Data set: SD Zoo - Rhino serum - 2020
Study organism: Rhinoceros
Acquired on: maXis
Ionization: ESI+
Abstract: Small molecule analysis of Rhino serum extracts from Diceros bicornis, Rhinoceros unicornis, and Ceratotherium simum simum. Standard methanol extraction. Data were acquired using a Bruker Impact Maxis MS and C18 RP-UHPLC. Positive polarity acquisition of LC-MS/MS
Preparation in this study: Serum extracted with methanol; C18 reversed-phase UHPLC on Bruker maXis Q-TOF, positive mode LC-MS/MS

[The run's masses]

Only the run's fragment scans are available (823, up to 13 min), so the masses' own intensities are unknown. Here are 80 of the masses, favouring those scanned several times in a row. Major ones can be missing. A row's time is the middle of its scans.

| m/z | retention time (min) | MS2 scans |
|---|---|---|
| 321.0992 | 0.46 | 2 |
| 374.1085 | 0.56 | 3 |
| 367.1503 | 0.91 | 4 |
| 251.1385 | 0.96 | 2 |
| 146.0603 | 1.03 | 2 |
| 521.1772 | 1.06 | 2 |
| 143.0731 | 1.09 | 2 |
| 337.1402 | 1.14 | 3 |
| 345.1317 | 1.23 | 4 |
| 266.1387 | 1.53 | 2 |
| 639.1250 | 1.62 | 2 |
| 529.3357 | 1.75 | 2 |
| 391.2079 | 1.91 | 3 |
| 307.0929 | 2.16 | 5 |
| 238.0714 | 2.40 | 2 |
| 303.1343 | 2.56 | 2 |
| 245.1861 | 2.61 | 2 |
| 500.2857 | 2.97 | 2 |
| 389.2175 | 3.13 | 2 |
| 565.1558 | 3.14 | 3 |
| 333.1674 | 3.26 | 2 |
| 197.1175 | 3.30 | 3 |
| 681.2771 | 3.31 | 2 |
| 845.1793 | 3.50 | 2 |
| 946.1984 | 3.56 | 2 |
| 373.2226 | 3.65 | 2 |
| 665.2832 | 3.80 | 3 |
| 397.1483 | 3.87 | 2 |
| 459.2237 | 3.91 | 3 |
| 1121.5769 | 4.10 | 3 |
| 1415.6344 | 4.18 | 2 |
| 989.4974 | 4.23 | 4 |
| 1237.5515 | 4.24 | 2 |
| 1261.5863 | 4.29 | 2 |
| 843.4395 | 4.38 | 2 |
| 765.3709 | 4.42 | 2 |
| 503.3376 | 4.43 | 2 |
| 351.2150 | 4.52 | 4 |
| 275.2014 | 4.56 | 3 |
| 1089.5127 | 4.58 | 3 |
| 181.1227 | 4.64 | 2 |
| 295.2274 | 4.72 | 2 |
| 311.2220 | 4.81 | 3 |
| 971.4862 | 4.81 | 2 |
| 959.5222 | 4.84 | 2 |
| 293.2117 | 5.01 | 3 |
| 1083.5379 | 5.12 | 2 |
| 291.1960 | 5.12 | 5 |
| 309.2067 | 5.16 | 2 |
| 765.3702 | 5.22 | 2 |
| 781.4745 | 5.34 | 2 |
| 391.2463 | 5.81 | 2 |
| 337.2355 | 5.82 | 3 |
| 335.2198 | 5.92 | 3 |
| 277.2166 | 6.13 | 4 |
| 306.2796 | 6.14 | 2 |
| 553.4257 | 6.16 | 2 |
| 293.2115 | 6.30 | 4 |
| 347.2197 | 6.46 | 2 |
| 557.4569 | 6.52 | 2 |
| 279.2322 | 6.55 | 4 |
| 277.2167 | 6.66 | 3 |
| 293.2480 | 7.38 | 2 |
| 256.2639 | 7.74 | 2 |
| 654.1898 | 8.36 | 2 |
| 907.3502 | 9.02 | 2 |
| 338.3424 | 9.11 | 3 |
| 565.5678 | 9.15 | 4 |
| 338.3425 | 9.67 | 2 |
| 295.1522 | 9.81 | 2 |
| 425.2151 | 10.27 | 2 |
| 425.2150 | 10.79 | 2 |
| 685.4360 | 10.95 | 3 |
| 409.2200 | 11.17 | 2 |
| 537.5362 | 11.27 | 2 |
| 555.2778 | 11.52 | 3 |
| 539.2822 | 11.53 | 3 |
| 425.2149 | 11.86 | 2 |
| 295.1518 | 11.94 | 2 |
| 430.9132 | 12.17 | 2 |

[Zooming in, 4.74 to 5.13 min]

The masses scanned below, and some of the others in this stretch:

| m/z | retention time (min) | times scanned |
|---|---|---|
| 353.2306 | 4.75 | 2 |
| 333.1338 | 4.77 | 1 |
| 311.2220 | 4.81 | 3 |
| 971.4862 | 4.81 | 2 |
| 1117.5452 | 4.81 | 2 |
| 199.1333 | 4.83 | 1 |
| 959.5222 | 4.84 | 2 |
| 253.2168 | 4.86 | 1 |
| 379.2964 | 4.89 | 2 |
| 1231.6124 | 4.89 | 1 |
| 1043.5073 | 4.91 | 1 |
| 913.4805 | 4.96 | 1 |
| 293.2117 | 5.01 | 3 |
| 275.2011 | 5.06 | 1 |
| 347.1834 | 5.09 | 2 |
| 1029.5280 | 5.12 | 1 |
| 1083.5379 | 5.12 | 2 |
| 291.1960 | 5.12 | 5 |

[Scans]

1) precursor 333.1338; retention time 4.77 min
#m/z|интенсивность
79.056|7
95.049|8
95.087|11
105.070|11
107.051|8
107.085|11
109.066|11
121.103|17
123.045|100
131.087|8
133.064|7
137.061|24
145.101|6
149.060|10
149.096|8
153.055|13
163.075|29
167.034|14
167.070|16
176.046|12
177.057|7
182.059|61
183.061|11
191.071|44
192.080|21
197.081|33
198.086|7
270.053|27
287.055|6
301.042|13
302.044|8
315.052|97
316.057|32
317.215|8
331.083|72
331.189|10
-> Ion C18H21O6+, likely [M+H]+ of C18H20O6; structure open.
Peaks:
- 95.049 = C6H7O+
- 105.070 = C8H9+
- 107.051 = C7H7O+
- 107.085 = C8H11+
- 109.066 = C7H9O+
- 123.045 = C7H7O2+
- 131.087 = C10H11+
- 137.061 = C8H9O2+
- 145.101 = C11H13+
- 149.060 = C9H9O2+
- 149.096 = C10H13O+
- 153.055 = C8H9O3+
- 163.075 = C10H11O2+
- 167.034 = C8H7O4+
- 167.070 = C9H11O3+
- 182.059 = C9H10O4+•
- 191.071 = C11H11O3+
- 192.080 = C11H12O3+•
- 197.081 = C10H13O4+
Ranked candidates for C18H20O6 [M+H]+:
- COc1cc(C2COc3cc(O)ccc3C2)c(O)c(OC)c1OC, p=0.06
- Lonchocarpan, COc1cc(O)c(OC)c(OC)c1C1COc2cc(O)ccc2C1, p=0.06
- 5'-Hydroxy-3'-methoxysativan, COc1c(O)cc(C2COc3cc(O)ccc3C2)c(OC)c1OC, p=0.05
- something else, p=0.83

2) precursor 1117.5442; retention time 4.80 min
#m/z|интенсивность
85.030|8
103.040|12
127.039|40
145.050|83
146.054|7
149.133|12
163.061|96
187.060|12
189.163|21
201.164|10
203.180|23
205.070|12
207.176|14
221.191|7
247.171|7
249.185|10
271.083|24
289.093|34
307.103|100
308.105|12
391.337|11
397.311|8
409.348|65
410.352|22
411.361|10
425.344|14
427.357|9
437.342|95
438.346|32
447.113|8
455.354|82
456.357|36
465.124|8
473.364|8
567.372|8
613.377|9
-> Composition C54H85O24+; not identified further. Class: Prenol lipids.
Peaks:
- 85.030 = C4H5O2+
- 103.040 = C4H7O3+
- 127.039 = C6H7O3+
- 145.050 = C6H9O4+
- 149.133 = C11H17+
- 163.061 = C6H11O5+
- 187.060 = C8H11O5+
- 201.164 = C15H21+
- 203.180 = C15H23+
- 207.176 = C14H23O+
- 221.191 = C15H25O+
- 247.171 = C16H23O2+
- 271.083 = C12H15O7+
- 289.093 = C12H17O8+
- 307.103 = C12H19O9+
- 391.337 = C29H43+
- 397.311 = C27H41O2+
- 409.348 = C29H45O+
- 425.344 = C29H45O2+
- 437.342 = C30H45O2+
- 455.354 = C30H47O3+
- 473.364 = C30H49O4+

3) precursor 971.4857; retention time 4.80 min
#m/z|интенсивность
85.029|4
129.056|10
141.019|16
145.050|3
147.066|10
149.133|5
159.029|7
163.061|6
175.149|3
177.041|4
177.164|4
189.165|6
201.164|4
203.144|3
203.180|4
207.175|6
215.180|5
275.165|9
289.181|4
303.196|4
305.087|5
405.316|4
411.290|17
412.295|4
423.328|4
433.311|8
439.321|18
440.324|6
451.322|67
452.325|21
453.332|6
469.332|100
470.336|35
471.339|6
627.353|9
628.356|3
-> Tentatively CC1OC(OC2C(OC3C(OC4CCC5(C)C(CCC6(C)C5CC=C5C7CC(C)(C(=O)O)CC(=O)C7(C)CCC56C)C4(C)CO)OC(C(=O)O)C(O)C3O)OC(CO)C(O)C2O)C(O)C(O)C1O or a related isomer (C48H74O20, [M+H]+). Class: Prenol lipids.
Peaks:
- 129.056 = C6H9O3+
- 141.019 = C6H5O4+
- 147.066 = C6H11O4+
- 149.133 = C11H17+
- 159.029 = C6H7O5+
- 163.061 = C6H11O5+
- 189.165 = C14H21+
- 201.164 = C15H21+
- 203.180 = C15H23+
- 207.175 = C14H23O+
- 215.180 = C16H23+
- 275.165 = C17H23O3+
- 289.181 = C18H25O3+
- 305.087 = C12H17O9+
- 411.290 = C27H39O3+
- 433.311 = C30H41O2+
- 439.321 = C29H43O3+
- 451.322 = C30H43O3+
- 469.332 = C30H45O4+
- 627.353 = C36H51O9+

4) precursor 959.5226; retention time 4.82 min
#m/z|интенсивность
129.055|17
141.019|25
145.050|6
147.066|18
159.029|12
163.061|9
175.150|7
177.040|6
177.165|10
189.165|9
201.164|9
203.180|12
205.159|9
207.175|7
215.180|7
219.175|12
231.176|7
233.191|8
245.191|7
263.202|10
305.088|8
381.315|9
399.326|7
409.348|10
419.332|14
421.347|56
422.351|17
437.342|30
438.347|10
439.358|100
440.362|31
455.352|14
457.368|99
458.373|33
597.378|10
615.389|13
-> Tentatively CC1OC(OC2C(OC3C(OC4CCC5(C)C(CCC6(C)C5CC=C5C7CC(C)(CO)CC(O)C7(C)CCC56C)C4(C)CO)OC(C(=O)O)C(O)C3O)OC(CO)C(O)C2O)C(O)C(O)C1O or a related isomer (C48H78O19, [M+H]+).
Peaks:
- 129.055 = C6H9O3+
- 141.019 = C6H5O4+
- 145.050 = C6H9O4+
- 147.066 = C6H11O4+
- 159.029 = C6H7O5+
- 163.061 = C6H11O5+
- 175.150 = C13H19+
- 177.040 = C6H9O6+
- 177.165 = C13H21+
- 189.165 = C14H21+
- 201.164 = C15H21+
- 203.180 = C15H23+
- 205.159 = C14H21O+
- 207.175 = C14H23O+
- 215.180 = C16H23+
- 219.175 = C15H23O+
- 231.176 = C16H23O+
- 233.191 = C16H25O+
- 245.191 = C17H25O+
- 263.202 = C17H27O2+
- 305.088 = C12H17O9+
- 399.326 = C27H43O2+
- 409.348 = C29H45O+
- 419.332 = C30H43O+
- 421.347 = C30H45O+
- 437.342 = C30H45O2+
- 439.358 = C30H47O2+
- 455.352 = C30H47O3+
- 457.368 = C30H49O3+
- 615.389 = C36H55O8+
Ranked candidates for C48H78O19 [M+H]+:
- CC1OC(OC2C(OC3C(OC4CCC5(C)C(CCC6(C)C5CC=C5C7CC(C)(CO)CC(O)C7(C)CCC56C)C4(C)CO)OC(C(=O)O)C(O)C3O)OC(CO)C(O)C2O)C(O)C(O)C1O, p=0.26
- soyasaponin A3, CC1OC(OC2C(OC3C(OC4CCC5(C)C(CCC6(C)C5CC=C5C7CC(C)(C)C(O)C(O)C7(C)CCC56C)C4(C)CO)OC(C(=O)O)C(O)C3O)OC(CO)C(O)C2O)C(O)C(O)C1O, p=0.11
- CC1OC(OC2C(OC3C(OC4CCC5(C)C(CCC6(C)C5CC=C5C7CC(C)(CO)C(C)C(O)C7(C)CCC56C)C4CO)OC(C(=O)O)C(O)C3O)OC(CO)C(O)C2O)C(O)C(O)C1O, p=0.05
- something else, p=0.58

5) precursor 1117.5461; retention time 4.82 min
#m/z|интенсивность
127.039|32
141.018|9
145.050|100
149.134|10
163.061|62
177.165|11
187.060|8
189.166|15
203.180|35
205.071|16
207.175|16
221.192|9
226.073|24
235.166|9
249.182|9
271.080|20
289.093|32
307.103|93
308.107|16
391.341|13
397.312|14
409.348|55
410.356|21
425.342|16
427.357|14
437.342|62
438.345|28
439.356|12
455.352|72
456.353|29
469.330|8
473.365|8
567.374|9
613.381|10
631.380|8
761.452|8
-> Composition C54H85O24+; not identified further. Class: Prenol lipids.
Peaks:
- 127.039 = C6H7O3+
- 141.018 = C6H5O4+
- 145.050 = C6H9O4+
- 163.061 = C6H11O5+
- 177.165 = C13H21+
- 187.060 = C8H11O5+
- 203.180 = C15H23+
- 205.071 = C8H13O6+
- 207.175 = C14H23O+
- 289.093 = C12H17O8+
- 307.103 = C12H19O9+
- 397.312 = C27H41O2+
- 409.348 = C29H45O+
- 410.356 = C29H46O+•
- 425.342 = C29H45O2+
- 427.357 = C29H47O2+
- 437.342 = C30H45O2+
- 455.352 = C30H47O3+
- 473.365 = C30H49O4+
- 761.452 = C42H65O12+

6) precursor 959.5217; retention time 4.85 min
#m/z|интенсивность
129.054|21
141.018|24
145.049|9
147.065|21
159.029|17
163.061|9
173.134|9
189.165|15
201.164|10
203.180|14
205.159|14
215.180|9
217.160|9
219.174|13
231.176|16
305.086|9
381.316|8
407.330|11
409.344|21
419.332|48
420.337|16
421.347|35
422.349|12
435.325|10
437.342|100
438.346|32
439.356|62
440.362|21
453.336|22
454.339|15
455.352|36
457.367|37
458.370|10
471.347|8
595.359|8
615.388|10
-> Tentatively CC1OC(OC2C(OC3C(OC4CCC5(C)C(CCC6(C)C5CC=C5C7CC(C)(CO)CC(O)C7(C)CCC56C)C4(C)CO)OC(C(=O)O)C(O)C3O)OC(CO)C(O)C2O)C(O)C(O)C1O or a related isomer (C48H78O19, [M+H]+).
Peaks:
- 129.054 = C6H9O3+
- 141.018 = C6H5O4+
- 145.049 = C6H9O4+
- 147.065 = C6H11O4+
- 159.029 = C6H7O5+
- 163.061 = C6H11O5+
- 173.134 = C13H17+
- 189.165 = C14H21+
- 201.164 = C15H21+
- 203.180 = C15H23+
- 205.159 = C14H21O+
- 215.180 = C16H23+
- 217.160 = C15H21O+
- 219.174 = C15H23O+
- 231.176 = C16H23O+
- 381.316 = C27H41O+
- 419.332 = C30H43O+
- 421.347 = C30H45O+
- 437.342 = C30H45O2+
- 455.352 = C30H47O3+
- 471.347 = C30H47O4+
Ranked candidates for C48H78O19 [M+H]+:
- CC1OC(OC2C(OC3C(OC4CCC5(C)C(CCC6(C)C5CC=C5C7CC(C)(CO)CC(O)C7(C)CCC56C)C4(C)CO)OC(C(=O)O)C(O)C3O)OC(CO)C(O)C2O)C(O)C(O)C1O, p=0.15
- soyasaponin A3, CC1OC(OC2C(OC3C(OC4CCC5(C)C(CCC6(C)C5CC=C5C7CC(C)(C)C(O)C(O)C7(C)CCC56C)C4(C)CO)OC(C(=O)O)C(O)C3O)OC(CO)C(O)C2O)C(O)C(O)C1O, p=0.12
- something else, p=0.73

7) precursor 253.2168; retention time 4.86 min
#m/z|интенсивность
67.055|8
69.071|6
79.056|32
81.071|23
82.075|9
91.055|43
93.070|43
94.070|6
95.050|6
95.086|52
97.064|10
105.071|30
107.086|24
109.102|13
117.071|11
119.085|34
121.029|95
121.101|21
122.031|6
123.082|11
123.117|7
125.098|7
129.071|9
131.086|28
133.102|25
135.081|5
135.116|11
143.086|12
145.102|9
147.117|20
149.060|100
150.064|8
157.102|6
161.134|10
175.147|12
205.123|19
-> Tentative composition C16H29O2+. The call may need more than this one scan.
Peaks:
- 67.055 = C5H7+
- 69.071 = C5H9+
- 81.071 = C6H9+
- 91.055 = C7H7+
- 93.070 = C7H9+
- 95.050 = C6H7O+
- 95.086 = C7H11+
- 97.064 = C6H9O+
- 105.071 = C8H9+
- 107.086 = C8H11+
- 109.102 = C8H13+
- 117.071 = C9H9+
- 119.085 = C9H11+
- 121.101 = C9H13+
- 123.082 = C8H11O+
- 123.117 = C9H15+
- 131.086 = C10H11+
- 133.102 = C10H13+
- 135.081 = C9H11O+

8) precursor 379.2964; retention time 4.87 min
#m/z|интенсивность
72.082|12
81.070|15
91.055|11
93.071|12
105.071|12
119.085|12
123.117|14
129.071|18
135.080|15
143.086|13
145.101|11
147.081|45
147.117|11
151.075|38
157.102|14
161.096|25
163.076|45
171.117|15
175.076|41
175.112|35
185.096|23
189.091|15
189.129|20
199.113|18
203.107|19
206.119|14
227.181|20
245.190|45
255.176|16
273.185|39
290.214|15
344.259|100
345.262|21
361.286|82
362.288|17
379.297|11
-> Tentative composition C22H39N2O3+.
Peaks:
- 81.070 = C6H9+
- 91.055 = C7H7+
- 93.071 = C7H9+
- 105.071 = C8H9+
- 119.085 = C9H11+
- 123.117 = C9H15+
- 129.071 = C10H9+
- 143.086 = C11H11+
- 145.101 = C11H13+
- 147.081 = C10H11O+
- 147.117 = C11H15+
- 151.075 = C9H11O2+
- 157.102 = C12H13+
- 161.096 = C11H13O+
- 163.076 = C10H11O2+
- 171.117 = C13H15+
- 175.076 = C11H11O2+
- 175.112 = C12H15O+
- 185.096 = C13H13O+
- 189.091 = C12H13O2+
- 189.129 = C13H17O+
- 199.113 = C14H15O+
- 203.107 = C13H15O2+
- 206.119 = C12H16NO2+
- 245.190 = C17H25O+
- 290.214 = C18H28NO2+
- 344.259 = C22H34NO2+
- 361.286 = C22H37N2O2+
- 379.297 = C22H39N2O3+ precursor

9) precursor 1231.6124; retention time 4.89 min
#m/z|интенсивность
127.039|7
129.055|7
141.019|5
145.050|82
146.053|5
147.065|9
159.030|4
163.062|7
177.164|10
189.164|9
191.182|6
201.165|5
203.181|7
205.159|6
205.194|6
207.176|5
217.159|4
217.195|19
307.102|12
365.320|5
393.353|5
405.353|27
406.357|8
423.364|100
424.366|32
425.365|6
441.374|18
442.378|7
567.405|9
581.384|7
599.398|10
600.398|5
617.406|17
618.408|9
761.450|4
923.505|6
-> Ion C60H95O26+, likely [M+H]+ of C60H94O26; structure open.
Peaks:
- 127.039 = C6H7O3+
- 129.055 = C6H9O3+
- 141.019 = C6H5O4+
- 145.050 = C6H9O4+
- 147.065 = C6H11O4+
- 159.030 = C6H7O5+
- 177.164 = C13H21+
- 189.164 = C14H21+
- 201.165 = C15H21+
- 203.181 = C15H23+
- 205.159 = C14H21O+
- 207.176 = C14H23O+
- 217.159 = C15H21O+
- 217.195 = C16H25+
- 365.320 = C27H41+
- 393.353 = C29H45+
- 405.353 = C30H45+
- 423.364 = C30H47O+
- 441.374 = C30H49O2+
- 761.450 = C42H65O12+
- 923.505 = C48H75O17+
Ranked candidates for C60H94O26 [M+H]+:
- CC1=C(OC2OC(CO)C(O)C(O)C2O)C(=O)CC(OC2CC(C)(C)CC3C4=CCC5C6(C)CCC(OC7OC(C(=O)O)C(O)C(O)C7OC7OC(CO)C(O)C(O)C7OC7OC(C)C(O)C(O)C7O)C(C)(CO)C6CCC5(C)C4(C)CCC23C)O1, p=0.18
- something else, p=0.82

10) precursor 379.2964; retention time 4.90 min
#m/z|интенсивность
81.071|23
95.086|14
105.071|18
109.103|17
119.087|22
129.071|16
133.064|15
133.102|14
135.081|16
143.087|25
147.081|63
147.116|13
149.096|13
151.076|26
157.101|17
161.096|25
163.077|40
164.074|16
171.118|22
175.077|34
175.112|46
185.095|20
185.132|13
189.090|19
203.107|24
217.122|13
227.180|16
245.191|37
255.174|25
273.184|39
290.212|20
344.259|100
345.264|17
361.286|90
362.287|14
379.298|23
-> Ion C22H39N2O3+, likely [M+H]+ of C22H38N2O3; structure open.
Peaks:
- 81.071 = C6H9+
- 95.086 = C7H11+
- 105.071 = C8H9+
- 129.071 = C10H9+
- 133.102 = C10H13+
- 135.081 = C9H11O+
- 143.087 = C11H11+
- 147.081 = C10H11O+
- 147.116 = C11H15+
- 149.096 = C10H13O+
- 151.076 = C9H11O2+
- 157.101 = C12H13+
- 161.096 = C11H13O+
- 163.077 = C10H11O2+
- 171.118 = C13H15+
- 175.077 = C11H11O2+
- 175.112 = C12H15O+
- 203.107 = C13H15O2+
- 245.191 = C17H25O+
- 290.212 = C18H28NO2+
- 344.259 = C22H34NO2+
- 361.286 = C22H37N2O2+
- 379.298 = C22H39N2O3+ precursor

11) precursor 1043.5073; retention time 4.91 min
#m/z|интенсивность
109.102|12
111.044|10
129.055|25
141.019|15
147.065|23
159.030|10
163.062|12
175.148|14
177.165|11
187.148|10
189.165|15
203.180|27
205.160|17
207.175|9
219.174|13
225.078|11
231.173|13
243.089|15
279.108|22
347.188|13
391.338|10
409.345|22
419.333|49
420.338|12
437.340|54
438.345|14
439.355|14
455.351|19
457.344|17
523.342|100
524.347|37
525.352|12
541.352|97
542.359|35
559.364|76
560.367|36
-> Ion C51H79O22+, likely [M+H]+ of C51H78O22; structure open.

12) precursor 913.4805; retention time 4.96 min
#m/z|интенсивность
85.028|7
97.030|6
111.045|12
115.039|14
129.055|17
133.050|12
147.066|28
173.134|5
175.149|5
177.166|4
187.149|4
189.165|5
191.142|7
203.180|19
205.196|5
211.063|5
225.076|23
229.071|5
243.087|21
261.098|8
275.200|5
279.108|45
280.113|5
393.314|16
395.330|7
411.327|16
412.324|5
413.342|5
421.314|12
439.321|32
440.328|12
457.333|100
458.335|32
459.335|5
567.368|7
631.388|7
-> Ion C46H73O18+, likely [M+H]+ of C46H72O18; structure open. Class: Prenol lipids.
Peaks:
- 85.028 = C4H5O2+
- 97.030 = C5H5O2+
- 111.045 = C6H7O2+
- 115.039 = C5H7O3+
- 129.055 = C6H9O3+
- 133.050 = C5H9O4+
- 147.066 = C6H11O4+
- 173.134 = C13H17+
- 175.149 = C13H19+
- 187.149 = C14H19+
- 189.165 = C14H21+
- 203.180 = C15H23+
- 205.196 = C15H25+
- 225.076 = C11H13O5+
- 229.071 = C10H13O6+
- 243.087 = C11H15O6+
- 261.098 = C11H17O7+
- 279.108 = C11H19O8+
- 411.327 = C28H43O2+
- 413.342 = C28H45O2+
- 439.321 = C29H43O3+
- 457.333 = C29H45O4+
- 567.368 = C35H51O6+
- 631.388 = C36H55O9+
Ranked candidates for C46H72O18 [M+H]+:
- CC1OC(OC2C(OC(=O)C34CCC(C)(C)CC3C3=CCC5C6(C)CC(O)C(O)C(C)(C(=O)O)C6CCC5(C)C3(C)CC4)OCC(O)C2O)C(O)C(O)C1OC1OCC(O)C(O)C1O, p=0.45
- CC1OC(OC2C(OC(=O)C34CCC(C)(C)CC3C3=CCC5C6(C)CC(O)C(OC7OCC(O)C(O)C7O)C(C)(C(=O)O)C6CCC5(C)C3(C)CC4)OCC(O)C2O)C(O)C(O)C1O (in silico), p=0.06
- something else, p=0.49

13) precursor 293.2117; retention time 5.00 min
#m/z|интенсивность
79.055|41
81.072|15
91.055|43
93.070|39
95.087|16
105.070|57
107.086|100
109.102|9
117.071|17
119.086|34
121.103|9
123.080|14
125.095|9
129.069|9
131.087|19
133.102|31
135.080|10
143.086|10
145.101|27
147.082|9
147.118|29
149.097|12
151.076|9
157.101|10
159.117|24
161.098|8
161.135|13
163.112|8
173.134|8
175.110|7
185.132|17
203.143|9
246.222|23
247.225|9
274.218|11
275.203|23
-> Ion C18H29O3+, likely [M+H]+ of C18H28O3; structure open.
Peaks:
- 79.055 = C6H7+
- 91.055 = C7H7+
- 93.070 = C7H9+
- 105.070 = C8H9+
- 107.086 = C8H11+
- 109.102 = C8H13+
- 117.071 = C9H9+
- 119.086 = C9H11+
- 131.087 = C10H11+
- 133.102 = C10H13+
- 143.086 = C11H11+
- 145.101 = C11H13+
- 147.118 = C11H15+
- 149.097 = C10H13O+
- 151.076 = C9H11O2+
- 159.117 = C12H15+
- 161.098 = C11H13O+
- 163.112 = C11H15O+
- 173.134 = C13H17+
- 203.143 = C14H19O+
- 275.203 = C18H27O2+

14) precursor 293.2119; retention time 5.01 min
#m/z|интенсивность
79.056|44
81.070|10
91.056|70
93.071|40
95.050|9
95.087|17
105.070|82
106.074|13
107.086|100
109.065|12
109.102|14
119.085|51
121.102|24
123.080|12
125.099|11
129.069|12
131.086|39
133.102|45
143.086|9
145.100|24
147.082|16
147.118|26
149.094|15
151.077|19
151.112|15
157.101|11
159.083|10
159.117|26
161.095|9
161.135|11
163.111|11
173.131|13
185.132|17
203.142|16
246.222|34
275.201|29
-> Ion C18H29O3+, likely [M+H]+ of C18H28O3; structure open.
Peaks:
- 81.070 = C6H9+
- 91.056 = C7H7+
- 93.071 = C7H9+
- 95.050 = C6H7O+
- 95.087 = C7H11+
- 105.070 = C8H9+
- 107.086 = C8H11+
- 109.065 = C7H9O+
- 109.102 = C8H13+
- 121.102 = C9H13+
- 123.080 = C8H11O+
- 131.086 = C10H11+
- 133.102 = C10H13+
- 143.086 = C11H11+
- 147.118 = C11H15+
- 151.077 = C9H11O2+
- 151.112 = C10H15O+
- 159.117 = C12H15+
- 163.111 = C11H15O+
- 275.201 = C18H27O2+

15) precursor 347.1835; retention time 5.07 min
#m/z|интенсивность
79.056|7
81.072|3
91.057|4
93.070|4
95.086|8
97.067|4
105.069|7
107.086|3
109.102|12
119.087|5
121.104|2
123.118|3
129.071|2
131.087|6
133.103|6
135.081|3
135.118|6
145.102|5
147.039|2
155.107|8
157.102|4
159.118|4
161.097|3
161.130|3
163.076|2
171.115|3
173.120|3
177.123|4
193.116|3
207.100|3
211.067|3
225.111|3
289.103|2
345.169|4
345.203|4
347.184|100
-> Tentative composition C18H28NaO5+.
Peaks:
- 93.070 = C7H9+
- 95.086 = C7H11+
- 107.086 = C8H11+
- 109.102 = C8H13+
- 119.087 = C9H11+
- 123.118 = C9H15+
- 129.071 = C10H9+
- 131.087 = C10H11+
- 135.081 = C9H11O+
- 135.118 = C10H15+
- 145.102 = C11H13+
- 155.107 = C9H15O2+
- 157.102 = C12H13+
- 159.118 = C12H15+
- 161.097 = C11H13O+
- 163.076 = C10H11O2+
- 207.100 = C10H16NaO3+
- 225.111 = C10H18NaO4+
- 347.184 = C18H28NaO5+ precursor

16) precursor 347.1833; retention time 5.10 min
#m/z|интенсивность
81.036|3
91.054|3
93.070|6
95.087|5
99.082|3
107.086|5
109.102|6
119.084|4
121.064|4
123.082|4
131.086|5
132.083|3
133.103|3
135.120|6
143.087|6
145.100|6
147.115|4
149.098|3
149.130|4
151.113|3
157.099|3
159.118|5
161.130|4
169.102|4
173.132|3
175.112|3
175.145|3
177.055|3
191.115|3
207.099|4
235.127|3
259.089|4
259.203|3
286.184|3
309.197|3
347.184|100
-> Ion C18H28NaO5+, likely [M+Na]+ of C18H28O5; structure open.
Peaks:
- 91.054 = C7H7+
- 93.070 = C7H9+
- 107.086 = C8H11+
- 109.102 = C8H13+
- 121.064 = C6H10NaO+
- 123.082 = C8H11O+
- 131.086 = C10H11+
- 143.087 = C11H11+
- 151.113 = C10H15O+
- 159.118 = C12H15+
- 169.102 = C13H13+
- 175.112 = C12H15O+
- 177.055 = C10H9O3+
- 207.099 = C10H16NaO3+
- 347.184 = C18H28NaO5+ precursor

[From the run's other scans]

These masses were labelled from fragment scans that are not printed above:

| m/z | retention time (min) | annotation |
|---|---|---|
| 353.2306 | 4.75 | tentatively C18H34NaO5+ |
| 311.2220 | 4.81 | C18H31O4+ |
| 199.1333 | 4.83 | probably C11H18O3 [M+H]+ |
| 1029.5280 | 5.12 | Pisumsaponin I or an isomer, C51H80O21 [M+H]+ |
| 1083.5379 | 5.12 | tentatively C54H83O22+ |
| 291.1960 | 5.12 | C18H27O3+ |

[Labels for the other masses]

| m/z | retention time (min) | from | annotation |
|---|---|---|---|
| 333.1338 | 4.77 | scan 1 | probably C18H20O6 [M+H]+ |
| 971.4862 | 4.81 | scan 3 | tentatively CC1OC(OC2C(OC3C(OC4CCC5(C)C(CCC6(C)C5CC=C5C7CC(C)(C(=O)O)CC(=O)C7(C)CCC56C)C4(C)CO)OC(C(=O)O)C(O)C3O)OC(CO)C(O)C2O)C(O)C(O)C1O or an isomer, C48H74O20 [M+H]+ |
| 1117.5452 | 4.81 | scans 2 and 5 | C54H85O24+ |
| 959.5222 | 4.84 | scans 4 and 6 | tentatively CC1OC(OC2C(OC3C(OC4CCC5(C)C(CCC6(C)C5CC=C5C7CC(C)(CO)CC(O)C7(C)CCC56C)C4(C)CO)OC(C(=O)O)C(O)C3O)OC(CO)C(O)C2O)C(O)C(O)C1O or an isomer, C48H78O19 [M+H]+ |
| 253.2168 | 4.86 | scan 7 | tentatively C16H29O2+ |
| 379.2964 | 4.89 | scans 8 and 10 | probably C22H38N2O3 [M+H]+ |
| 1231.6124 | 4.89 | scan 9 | probably C60H94O26 [M+H]+ |
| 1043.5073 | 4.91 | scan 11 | probably C51H78O22 [M+H]+ |
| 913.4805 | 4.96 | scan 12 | probably C46H72O18 [M+H]+ |
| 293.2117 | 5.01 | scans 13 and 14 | probably C18H28O3 [M+H]+ |
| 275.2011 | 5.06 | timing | probably [M+H-H2O]+ of the molecule that gives 293.2117 (C18H28O3) |
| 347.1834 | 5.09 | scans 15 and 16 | probably C18H28O5 [M+Na]+ |

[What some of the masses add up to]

- At 5.01 min, 2 masses probably come from one molecule, C18H28O3: 293.2117 [M+H]+ and 275.2011 [M+H-H2O]+.